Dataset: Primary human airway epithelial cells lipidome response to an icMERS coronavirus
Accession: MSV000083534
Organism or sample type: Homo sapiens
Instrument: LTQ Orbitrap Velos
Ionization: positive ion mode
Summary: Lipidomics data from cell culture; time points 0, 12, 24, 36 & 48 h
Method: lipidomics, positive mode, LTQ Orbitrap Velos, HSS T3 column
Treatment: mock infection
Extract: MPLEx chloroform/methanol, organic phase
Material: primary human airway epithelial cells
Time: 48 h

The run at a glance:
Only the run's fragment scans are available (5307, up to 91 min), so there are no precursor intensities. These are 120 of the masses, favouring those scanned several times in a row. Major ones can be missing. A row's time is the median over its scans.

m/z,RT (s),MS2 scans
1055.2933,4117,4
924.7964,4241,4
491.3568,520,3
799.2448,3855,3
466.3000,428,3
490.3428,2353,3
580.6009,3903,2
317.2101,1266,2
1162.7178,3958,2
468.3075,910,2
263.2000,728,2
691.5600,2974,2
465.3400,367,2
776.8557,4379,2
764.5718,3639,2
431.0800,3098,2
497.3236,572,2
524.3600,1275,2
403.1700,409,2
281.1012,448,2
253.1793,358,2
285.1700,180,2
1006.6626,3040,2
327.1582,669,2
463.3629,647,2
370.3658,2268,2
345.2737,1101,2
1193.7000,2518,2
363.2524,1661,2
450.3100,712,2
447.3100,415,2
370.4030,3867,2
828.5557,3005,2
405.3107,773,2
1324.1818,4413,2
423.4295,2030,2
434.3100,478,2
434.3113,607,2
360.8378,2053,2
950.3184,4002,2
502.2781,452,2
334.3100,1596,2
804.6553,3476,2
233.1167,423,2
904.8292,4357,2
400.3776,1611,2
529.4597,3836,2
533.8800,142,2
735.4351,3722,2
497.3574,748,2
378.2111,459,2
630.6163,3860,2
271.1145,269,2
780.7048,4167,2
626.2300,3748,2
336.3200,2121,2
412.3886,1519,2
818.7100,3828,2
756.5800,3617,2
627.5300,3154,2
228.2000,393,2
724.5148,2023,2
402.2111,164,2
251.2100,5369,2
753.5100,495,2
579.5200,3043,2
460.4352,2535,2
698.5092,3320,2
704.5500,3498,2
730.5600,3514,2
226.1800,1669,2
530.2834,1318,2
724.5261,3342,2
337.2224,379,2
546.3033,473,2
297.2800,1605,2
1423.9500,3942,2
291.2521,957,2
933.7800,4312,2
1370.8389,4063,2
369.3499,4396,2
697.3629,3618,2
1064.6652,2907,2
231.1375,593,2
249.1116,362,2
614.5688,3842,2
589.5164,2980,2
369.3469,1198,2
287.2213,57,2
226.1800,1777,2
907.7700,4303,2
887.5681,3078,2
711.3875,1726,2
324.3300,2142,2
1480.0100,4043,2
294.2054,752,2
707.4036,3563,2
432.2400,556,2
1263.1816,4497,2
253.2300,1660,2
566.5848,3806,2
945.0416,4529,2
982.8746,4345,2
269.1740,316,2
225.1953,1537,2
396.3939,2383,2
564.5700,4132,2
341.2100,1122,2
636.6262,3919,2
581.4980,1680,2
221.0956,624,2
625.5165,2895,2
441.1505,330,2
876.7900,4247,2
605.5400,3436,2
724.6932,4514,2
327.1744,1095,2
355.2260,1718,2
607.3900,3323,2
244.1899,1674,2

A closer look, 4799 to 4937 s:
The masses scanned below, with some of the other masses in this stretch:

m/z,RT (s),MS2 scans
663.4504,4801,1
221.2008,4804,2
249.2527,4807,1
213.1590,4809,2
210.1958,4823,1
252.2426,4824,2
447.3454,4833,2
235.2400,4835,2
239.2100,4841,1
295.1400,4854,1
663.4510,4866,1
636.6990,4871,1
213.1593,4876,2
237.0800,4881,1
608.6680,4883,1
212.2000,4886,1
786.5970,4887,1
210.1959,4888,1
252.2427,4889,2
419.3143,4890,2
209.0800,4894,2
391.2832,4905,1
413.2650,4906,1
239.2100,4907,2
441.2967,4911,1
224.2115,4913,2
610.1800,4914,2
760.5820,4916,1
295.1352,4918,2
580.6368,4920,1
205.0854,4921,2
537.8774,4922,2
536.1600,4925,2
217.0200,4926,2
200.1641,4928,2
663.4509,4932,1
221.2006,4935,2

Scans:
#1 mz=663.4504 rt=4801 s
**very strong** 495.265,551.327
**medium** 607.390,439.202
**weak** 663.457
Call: Likely Tris(2,4-di-tert-butylphenyl)phosphate, CC(C)(C)c1ccc(OP(=O)(Oc2ccc(C(C)(C)C)cc2C(C)(C)C)Oc2ccc(C(C)(C)C)cc2C(C)(C)C)c(C(C)(C)C)c1 (C42H63O4P, [M+H]+). Class: Organic phosphoric acids and derivatives.
Chance of each structure for C42H63O4P [M+H]+:
  Tris(2,4-di-tert-butylphenyl)phosphate, CC(C)(C)c1ccc(OP(=O)(Oc2ccc(C(C)(C)C)cc2C(C)(C)C)Oc2ccc(C(C)(C)C)cc2C(C)(C)C)c(C(C)(C)C)c1, p=0.80
  tris(3,5-ditert-butylphenyl) phosphate, CC(C)(C)c1cc(OP(=O)(Oc2cc(C(C)(C)C)cc(C(C)(C)C)c2)Oc2cc(C(C)(C)C)cc(C(C)(C)C)c2)cc(C(C)(C)C)c1, p=0.04
  something else, p=0.16
Assigned peaks:
  663.457 C42H64O4P+ precursor
  607.390 C38H56O4P+ (C4H8 lost)
  551.327 C34H48O4P+
  495.265 C30H40O4P+
  439.202 C26H32O4P+

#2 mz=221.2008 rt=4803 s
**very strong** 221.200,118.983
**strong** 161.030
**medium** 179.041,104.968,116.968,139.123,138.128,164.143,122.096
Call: Ion formula probably C14H25N2+. Another ion of the same compound would help confirm this.

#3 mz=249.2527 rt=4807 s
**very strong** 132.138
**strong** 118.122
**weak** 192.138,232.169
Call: Low-mass fragments fit 132.138 C7H18NO+, 118.122 C6H16NO+.

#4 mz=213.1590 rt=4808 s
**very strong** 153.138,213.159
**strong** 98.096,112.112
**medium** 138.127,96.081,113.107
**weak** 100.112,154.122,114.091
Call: C11H21N2O2+; most likely C11H20N2O2 as [M+H]+. No structure assigned.
Assigned peaks:
  213.159 C11H21N2O2+ precursor
  153.138 C9H17N2+ (C2H4O2 lost)
  138.127 C9H16N+ (C2H5NO2 lost)
  113.107 C6H13N2+
  112.112 C7H14N+
  98.096 C6H12N+
  96.081 C6H10N+

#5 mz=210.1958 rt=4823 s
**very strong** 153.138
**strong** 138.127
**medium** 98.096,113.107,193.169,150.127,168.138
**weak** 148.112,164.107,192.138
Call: C12H24N3+; most likely C12H23N3 as [M+H]+. No structure assigned.
Assigned peaks:
  193.169 C12H21N2+ (NH3 lost)
  153.138 C9H17N2+ (C3H7N lost)
  150.127 C10H16N+ (C2H8N2 lost)
  138.127 C9H16N+ (C3H8N2 lost)
  113.107 C6H13N2+ (C6H11N lost)
  98.096 C6H12N+

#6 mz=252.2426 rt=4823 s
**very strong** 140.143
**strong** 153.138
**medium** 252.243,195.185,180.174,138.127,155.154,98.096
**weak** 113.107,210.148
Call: C15H30N3+; most likely C15H29N3 as [M+H]+. No structure assigned.
Assigned peaks:
  252.243 C15H30N3+ precursor
  195.185 C12H23N2+ (C3H7N lost)
  180.174 C12H22N+ (C3H8N2 lost)
  155.154 C9H19N2+ (C6H11N lost)
  153.138 C9H17N2+ (C6H13N lost)
  140.143 C9H18N+
  138.127 C9H16N+
  98.096 C6H12N+

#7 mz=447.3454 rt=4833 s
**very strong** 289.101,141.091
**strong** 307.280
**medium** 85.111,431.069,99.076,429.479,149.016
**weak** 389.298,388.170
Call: Ion formula probably C28H47O4+. Much of the strong signal is not assigned to this ion.

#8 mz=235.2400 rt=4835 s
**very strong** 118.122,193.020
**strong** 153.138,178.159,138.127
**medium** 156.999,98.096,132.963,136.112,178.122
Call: The ion at 118.122 would be the monomer if this is a proton-bound dimer.

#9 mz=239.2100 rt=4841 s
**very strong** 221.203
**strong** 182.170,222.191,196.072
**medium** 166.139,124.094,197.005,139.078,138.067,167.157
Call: The ion is C14H27N2O+. A better scan would help confirm this. Much of the strong signal is not assigned to this ion.

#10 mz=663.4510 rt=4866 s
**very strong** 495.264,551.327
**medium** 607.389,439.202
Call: Likely Tris(2,4-di-tert-butylphenyl)phosphate, CC(C)(C)c1ccc(OP(=O)(Oc2ccc(C(C)(C)C)cc2C(C)(C)C)Oc2ccc(C(C)(C)C)cc2C(C)(C)C)c(C(C)(C)C)c1 (C42H63O4P, [M+H]+). Class: Organic phosphoric acids and derivatives.
Chance of each structure for C42H63O4P [M+H]+:
  Tris(2,4-di-tert-butylphenyl)phosphate, CC(C)(C)c1ccc(OP(=O)(Oc2ccc(C(C)(C)C)cc2C(C)(C)C)Oc2ccc(C(C)(C)C)cc2C(C)(C)C)c(C(C)(C)C)c1, p=0.80
  tris(3,5-ditert-butylphenyl) phosphate, CC(C)(C)c1cc(OP(=O)(Oc2cc(C(C)(C)C)cc(C(C)(C)C)c2)Oc2cc(C(C)(C)C)cc(C(C)(C)C)c2)cc(C(C)(C)C)c1, p=0.04
  something else, p=0.16
Assigned peaks:
  607.389 C38H56O4P+ (C4H8 lost)
  551.327 C34H48O4P+
  495.264 C30H40O4P+
  439.202 C26H32O4P+

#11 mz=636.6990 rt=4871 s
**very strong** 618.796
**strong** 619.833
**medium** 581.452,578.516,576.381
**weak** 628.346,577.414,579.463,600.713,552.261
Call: Reads as inorganic or metal-containing ion.

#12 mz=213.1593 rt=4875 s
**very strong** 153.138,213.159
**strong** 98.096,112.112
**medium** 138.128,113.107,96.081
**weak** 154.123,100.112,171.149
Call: C11H21N2O2+; most likely C11H20N2O2 as [M+H]+. No structure assigned.
Assigned peaks:
  213.159 C11H21N2O2+ precursor
  153.138 C9H17N2+ (C2H4O2 lost)
  138.128 C9H16N+ (C2H5NO2 lost)
  113.107 C6H13N2+
  112.112 C7H14N+
  98.096 C6H12N+
  96.081 C6H10N+

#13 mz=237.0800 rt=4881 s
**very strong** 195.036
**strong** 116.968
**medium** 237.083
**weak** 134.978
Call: Reads as inorganic or metal-containing ion.

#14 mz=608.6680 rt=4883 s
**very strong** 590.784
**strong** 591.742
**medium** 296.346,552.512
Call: Reads as inorganic or metal-containing ion. A better scan would help confirm this.

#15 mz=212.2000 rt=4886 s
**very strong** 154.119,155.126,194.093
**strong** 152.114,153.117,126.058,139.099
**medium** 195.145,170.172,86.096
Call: Ion formula probably C13H26NO+. Much of the strong signal is not assigned to this ion.

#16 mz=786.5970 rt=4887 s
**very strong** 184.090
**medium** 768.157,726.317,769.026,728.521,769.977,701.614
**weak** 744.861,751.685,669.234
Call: Ion formula probably C44H85NO8P+.

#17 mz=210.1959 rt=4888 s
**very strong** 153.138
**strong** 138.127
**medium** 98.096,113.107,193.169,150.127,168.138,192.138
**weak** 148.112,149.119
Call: C12H24N3+; most likely C12H23N3 as [M+H]+. No structure assigned.
Assigned peaks:
  193.169 C12H21N2+ (NH3 lost)
  153.138 C9H17N2+ (C3H7N lost)
  150.127 C10H16N+ (C2H8N2 lost)
  138.127 C9H16N+ (C3H8N2 lost)
  113.107 C6H13N2+ (C6H11N lost)
  98.096 C6H12N+

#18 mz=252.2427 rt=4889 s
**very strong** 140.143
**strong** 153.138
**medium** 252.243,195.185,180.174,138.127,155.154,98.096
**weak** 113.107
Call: C15H30N3+; most likely C15H29N3 as [M+H]+. No structure assigned.
Assigned peaks:
  252.243 C15H30N3+ precursor
  195.185 C12H23N2+ (C3H7N lost)
  180.174 C12H22N+ (C3H8N2 lost)
  155.154 C9H19N2+ (C6H11N lost)
  153.138 C9H17N2+ (C6H13N lost)
  140.143 C9H18N+
  138.127 C9H16N+
  98.096 C6H12N+

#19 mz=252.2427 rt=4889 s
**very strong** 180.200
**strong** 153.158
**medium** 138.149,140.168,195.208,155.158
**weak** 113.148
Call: The ion is C15H30N3+. A better scan would help confirm this. Much of the strong signal is not assigned to this ion.

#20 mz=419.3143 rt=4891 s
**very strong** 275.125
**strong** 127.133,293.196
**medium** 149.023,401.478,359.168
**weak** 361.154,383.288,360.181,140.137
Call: Ion formula probably C26H43O4+. A better scan would help confirm this. Much of the strong signal is not assigned to this ion.

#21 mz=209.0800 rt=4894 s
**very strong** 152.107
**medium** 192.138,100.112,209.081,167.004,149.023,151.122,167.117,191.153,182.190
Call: Reads as siloxane background ion. A better scan would help confirm this.

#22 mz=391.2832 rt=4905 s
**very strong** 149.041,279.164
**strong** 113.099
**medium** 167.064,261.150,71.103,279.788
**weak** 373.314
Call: Ion formula probably C24H39O4+. Another ion of the same compound would help confirm this. Much of the strong signal is not assigned to this ion.

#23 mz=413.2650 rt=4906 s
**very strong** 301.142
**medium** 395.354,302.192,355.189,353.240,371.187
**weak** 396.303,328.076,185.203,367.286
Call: Ion formula probably C24H38NaO4+. Class: Benzene and substituted derivatives.
Chance of each structure for C24H38O4 [M+Na]+:
  Diisooctyl phthalate, CC(C)CCCCCOC(=O)c1ccccc1C(=O)OCCCCCC(C)C, p=0.08
  Dioctyl Phthalate, CCCCCCCCOC(=O)c1ccccc1C(=O)OCCCCCCCC, p=0.06
  something else, p=0.86
Assigned peaks:
  355.189 C20H28NaO4+ (C4H10 lost)
  301.142 C16H22NaO4+

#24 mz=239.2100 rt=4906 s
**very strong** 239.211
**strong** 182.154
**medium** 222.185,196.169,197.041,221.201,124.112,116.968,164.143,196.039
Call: C14H27N2O+; most likely C14H26N2O as [M+H]+. No structure assigned.
Assigned peaks:
  239.211 C14H27N2O+ precursor
  222.185 C14H24NO+ (NH3 lost)
  221.201 C14H25N2+ (H2O lost)
  196.169 C12H22NO+ (C2H5N lost)
  182.154 C11H20NO+ (C3H7N lost)
  164.143 C11H18N+ (C3H9NO lost)
  124.112 C8H14N+

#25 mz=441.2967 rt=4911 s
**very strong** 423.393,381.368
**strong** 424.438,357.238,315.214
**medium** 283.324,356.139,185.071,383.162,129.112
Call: Ion formula probably C26H42NaO4+. Another ion of the same compound would help confirm this.

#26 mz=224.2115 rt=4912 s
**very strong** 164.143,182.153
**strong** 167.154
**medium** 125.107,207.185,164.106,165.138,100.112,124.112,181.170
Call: C13H26N3+; most likely C13H25N3 as [M+H]+. No structure assigned.
Chance of each structure for C13H25N3 [M+H]+:
  CC(C)C1N2CC3(C)CN1CC(C)(C2)C3N, p=0.11
  something else, p=0.89
Assigned peaks:
  207.185 C13H23N2+ (NH3 lost)
  181.170 C11H21N2+ (C2H5N lost)
  167.154 C10H19N2+ (C3H7N lost)
  165.138 C10H17N2+ (C3H9N lost)
  164.143 C11H18N+ (C2H8N2 lost)
  125.107 C7H13N2+ (C6H13N lost)
  124.112 C8H14N+
  100.112 C6H14N+

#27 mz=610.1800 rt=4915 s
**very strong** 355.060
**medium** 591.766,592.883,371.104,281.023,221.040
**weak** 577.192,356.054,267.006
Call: Reads as siloxane background ion. A better scan would help confirm this.

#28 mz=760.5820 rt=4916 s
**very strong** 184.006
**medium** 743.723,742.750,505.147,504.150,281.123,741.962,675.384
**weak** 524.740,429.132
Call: The ion is C42H83NO8P+. A better scan would help confirm this.

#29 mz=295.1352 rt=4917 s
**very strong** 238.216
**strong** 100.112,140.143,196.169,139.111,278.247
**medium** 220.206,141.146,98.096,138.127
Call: No confident match or formula.

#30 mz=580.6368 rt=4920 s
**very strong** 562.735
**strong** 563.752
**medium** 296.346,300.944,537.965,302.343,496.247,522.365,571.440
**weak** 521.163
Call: Reads as inorganic or metal-containing ion.

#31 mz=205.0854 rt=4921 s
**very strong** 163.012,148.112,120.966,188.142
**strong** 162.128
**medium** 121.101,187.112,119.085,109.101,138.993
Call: Mass differences fit C3H2O3 to 119.085. Low-mass fragments fit 119.085 C9H11+, 109.101 C8H13+.

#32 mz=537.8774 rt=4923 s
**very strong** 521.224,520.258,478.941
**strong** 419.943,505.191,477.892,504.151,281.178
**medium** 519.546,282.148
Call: Reads as inorganic or metal-containing ion. A better scan would help confirm this.

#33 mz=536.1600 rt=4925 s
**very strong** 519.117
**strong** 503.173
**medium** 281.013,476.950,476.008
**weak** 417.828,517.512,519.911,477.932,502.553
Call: Reads as siloxane background ion. A better scan would help confirm this.

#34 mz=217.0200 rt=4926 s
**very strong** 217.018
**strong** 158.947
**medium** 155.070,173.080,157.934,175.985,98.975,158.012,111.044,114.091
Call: No confident match or formula.

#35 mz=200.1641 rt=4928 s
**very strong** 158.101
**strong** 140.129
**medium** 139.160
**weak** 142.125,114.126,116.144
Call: Ion formula probably C11H22NO2+. Much of the strong signal is not assigned to this ion.

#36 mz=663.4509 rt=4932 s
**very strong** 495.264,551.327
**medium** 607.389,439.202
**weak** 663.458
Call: Likely Tris(2,4-di-tert-butylphenyl)phosphate, CC(C)(C)c1ccc(OP(=O)(Oc2ccc(C(C)(C)C)cc2C(C)(C)C)Oc2ccc(C(C)(C)C)cc2C(C)(C)C)c(C(C)(C)C)c1 (C42H63O4P, [M+H]+). Class: Organic phosphoric acids and derivatives.
Chance of each structure for C42H63O4P [M+H]+:
  Tris(2,4-di-tert-butylphenyl)phosphate, CC(C)(C)c1ccc(OP(=O)(Oc2ccc(C(C)(C)C)cc2C(C)(C)C)Oc2ccc(C(C)(C)C)cc2C(C)(C)C)c(C(C)(C)C)c1, p=0.80
  tris(3,5-ditert-butylphenyl) phosphate, CC(C)(C)c1cc(OP(=O)(Oc2cc(C(C)(C)C)cc(C(C)(C)C)c2)Oc2cc(C(C)(C)C)cc(C(C)(C)C)c2)cc(C(C)(C)C)c1, p=0.04
  something else, p=0.16
Assigned peaks:
  663.458 C42H64O4P+ precursor
  607.389 C38H56O4P+ (C4H8 lost)
  551.327 C34H48O4P+
  495.264 C30H40O4P+
  439.202 C26H32O4P+

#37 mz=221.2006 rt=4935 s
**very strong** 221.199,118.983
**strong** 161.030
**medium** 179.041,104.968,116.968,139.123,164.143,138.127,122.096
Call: Ion formula probably C14H25N2+. Another ion of the same compound would help confirm this.

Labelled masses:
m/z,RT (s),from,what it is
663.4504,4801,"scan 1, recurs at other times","likely Tris(2,4-di-tert-butylphenyl)phosphate, C42H63O4P [M+H]+, usually a lab contaminant (perhaps background, or a peak's tail)"
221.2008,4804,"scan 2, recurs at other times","tentatively C14H25N2+ (perhaps background, or a peak's tail)"
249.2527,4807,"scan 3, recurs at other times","unassigned (perhaps background, or a peak's tail)"
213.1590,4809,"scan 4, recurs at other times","probably C11H20N2O2 [M+H]+ (perhaps background, or a peak's tail)"
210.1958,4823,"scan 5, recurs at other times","probably C12H23N3 [M+H]+ (perhaps background, or a peak's tail)"
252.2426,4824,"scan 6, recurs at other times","probably C15H29N3 [M+H]+ (perhaps background, or a peak's tail)"
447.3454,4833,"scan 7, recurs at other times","tentatively C28H47O4+ (the spectrum may be mixed) (perhaps background, or a peak's tail)"
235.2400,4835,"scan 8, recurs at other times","unassigned (perhaps background, or a peak's tail)"
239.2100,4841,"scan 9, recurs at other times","probably C14H27N2O+ (the spectrum may be mixed) (perhaps background, or a peak's tail)"
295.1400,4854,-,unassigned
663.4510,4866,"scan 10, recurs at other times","likely Tris(2,4-di-tert-butylphenyl)phosphate, C42H63O4P [M+H]+, usually a lab contaminant (perhaps background, or a peak's tail)"
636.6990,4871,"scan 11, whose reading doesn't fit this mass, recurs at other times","unassigned (perhaps background, or a peak's tail)"
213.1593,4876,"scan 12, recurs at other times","probably C11H20N2O2 [M+H]+ (perhaps background, or a peak's tail)"
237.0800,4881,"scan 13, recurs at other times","probably an inorganic or metal-containing ion (perhaps background, or a peak's tail)"
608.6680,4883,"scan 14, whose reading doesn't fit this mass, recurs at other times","unassigned (perhaps background, or a peak's tail)"
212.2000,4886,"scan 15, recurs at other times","tentatively C13H26NO+ (the spectrum may be mixed) (perhaps background, or a peak's tail)"
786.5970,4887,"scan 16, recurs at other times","tentatively C44H85NO8P+ (perhaps background, or a peak's tail)"
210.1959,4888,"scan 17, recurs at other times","probably C12H23N3 [M+H]+ (perhaps background, or a peak's tail)"
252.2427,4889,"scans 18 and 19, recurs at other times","probably C15H29N3 [M+H]+ (perhaps background, or a peak's tail)"
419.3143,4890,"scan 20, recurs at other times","tentatively C26H43O4+ (the spectrum may be mixed) (perhaps background, or a peak's tail)"
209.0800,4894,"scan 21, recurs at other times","probably a siloxane background ion (perhaps background, or a peak's tail)"
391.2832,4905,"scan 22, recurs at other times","tentatively C24H39O4+ (the spectrum may be mixed) (perhaps background, or a peak's tail)"
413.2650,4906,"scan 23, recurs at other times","tentatively C24H38NaO4+ (perhaps background, or a peak's tail)"
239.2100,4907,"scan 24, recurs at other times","probably C14H26N2O [M+H]+ (perhaps background, or a peak's tail)"
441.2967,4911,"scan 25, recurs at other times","tentatively C26H42NaO4+ (perhaps background, or a peak's tail)"
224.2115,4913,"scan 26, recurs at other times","probably C13H25N3 [M+H]+ (perhaps background, or a peak's tail)"
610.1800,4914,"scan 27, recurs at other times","probably a siloxane background ion (perhaps background, or a peak's tail)"
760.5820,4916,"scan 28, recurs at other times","probably C42H83NO8P+ (perhaps background, or a peak's tail)"
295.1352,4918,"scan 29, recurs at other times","unassigned (perhaps background, or a peak's tail)"
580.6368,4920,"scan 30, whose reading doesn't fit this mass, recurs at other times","unassigned (perhaps background, or a peak's tail)"
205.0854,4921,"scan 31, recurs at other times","unassigned (perhaps background, or a peak's tail)"
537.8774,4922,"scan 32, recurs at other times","probably an inorganic or metal-containing ion (perhaps background, or a peak's tail)"
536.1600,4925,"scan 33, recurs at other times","probably a siloxane background ion (perhaps background, or a peak's tail)"
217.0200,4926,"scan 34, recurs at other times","unassigned (perhaps background, or a peak's tail)"
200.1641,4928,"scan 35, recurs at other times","tentatively C11H22NO2+ (the spectrum may be mixed) (perhaps background, or a peak's tail)"
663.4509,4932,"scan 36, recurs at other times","likely Tris(2,4-di-tert-butylphenyl)phosphate, C42H63O4P [M+H]+, usually a lab contaminant (perhaps background, or a peak's tail)"
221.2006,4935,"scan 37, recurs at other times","tentatively C14H25N2+ (perhaps background, or a peak's tail)"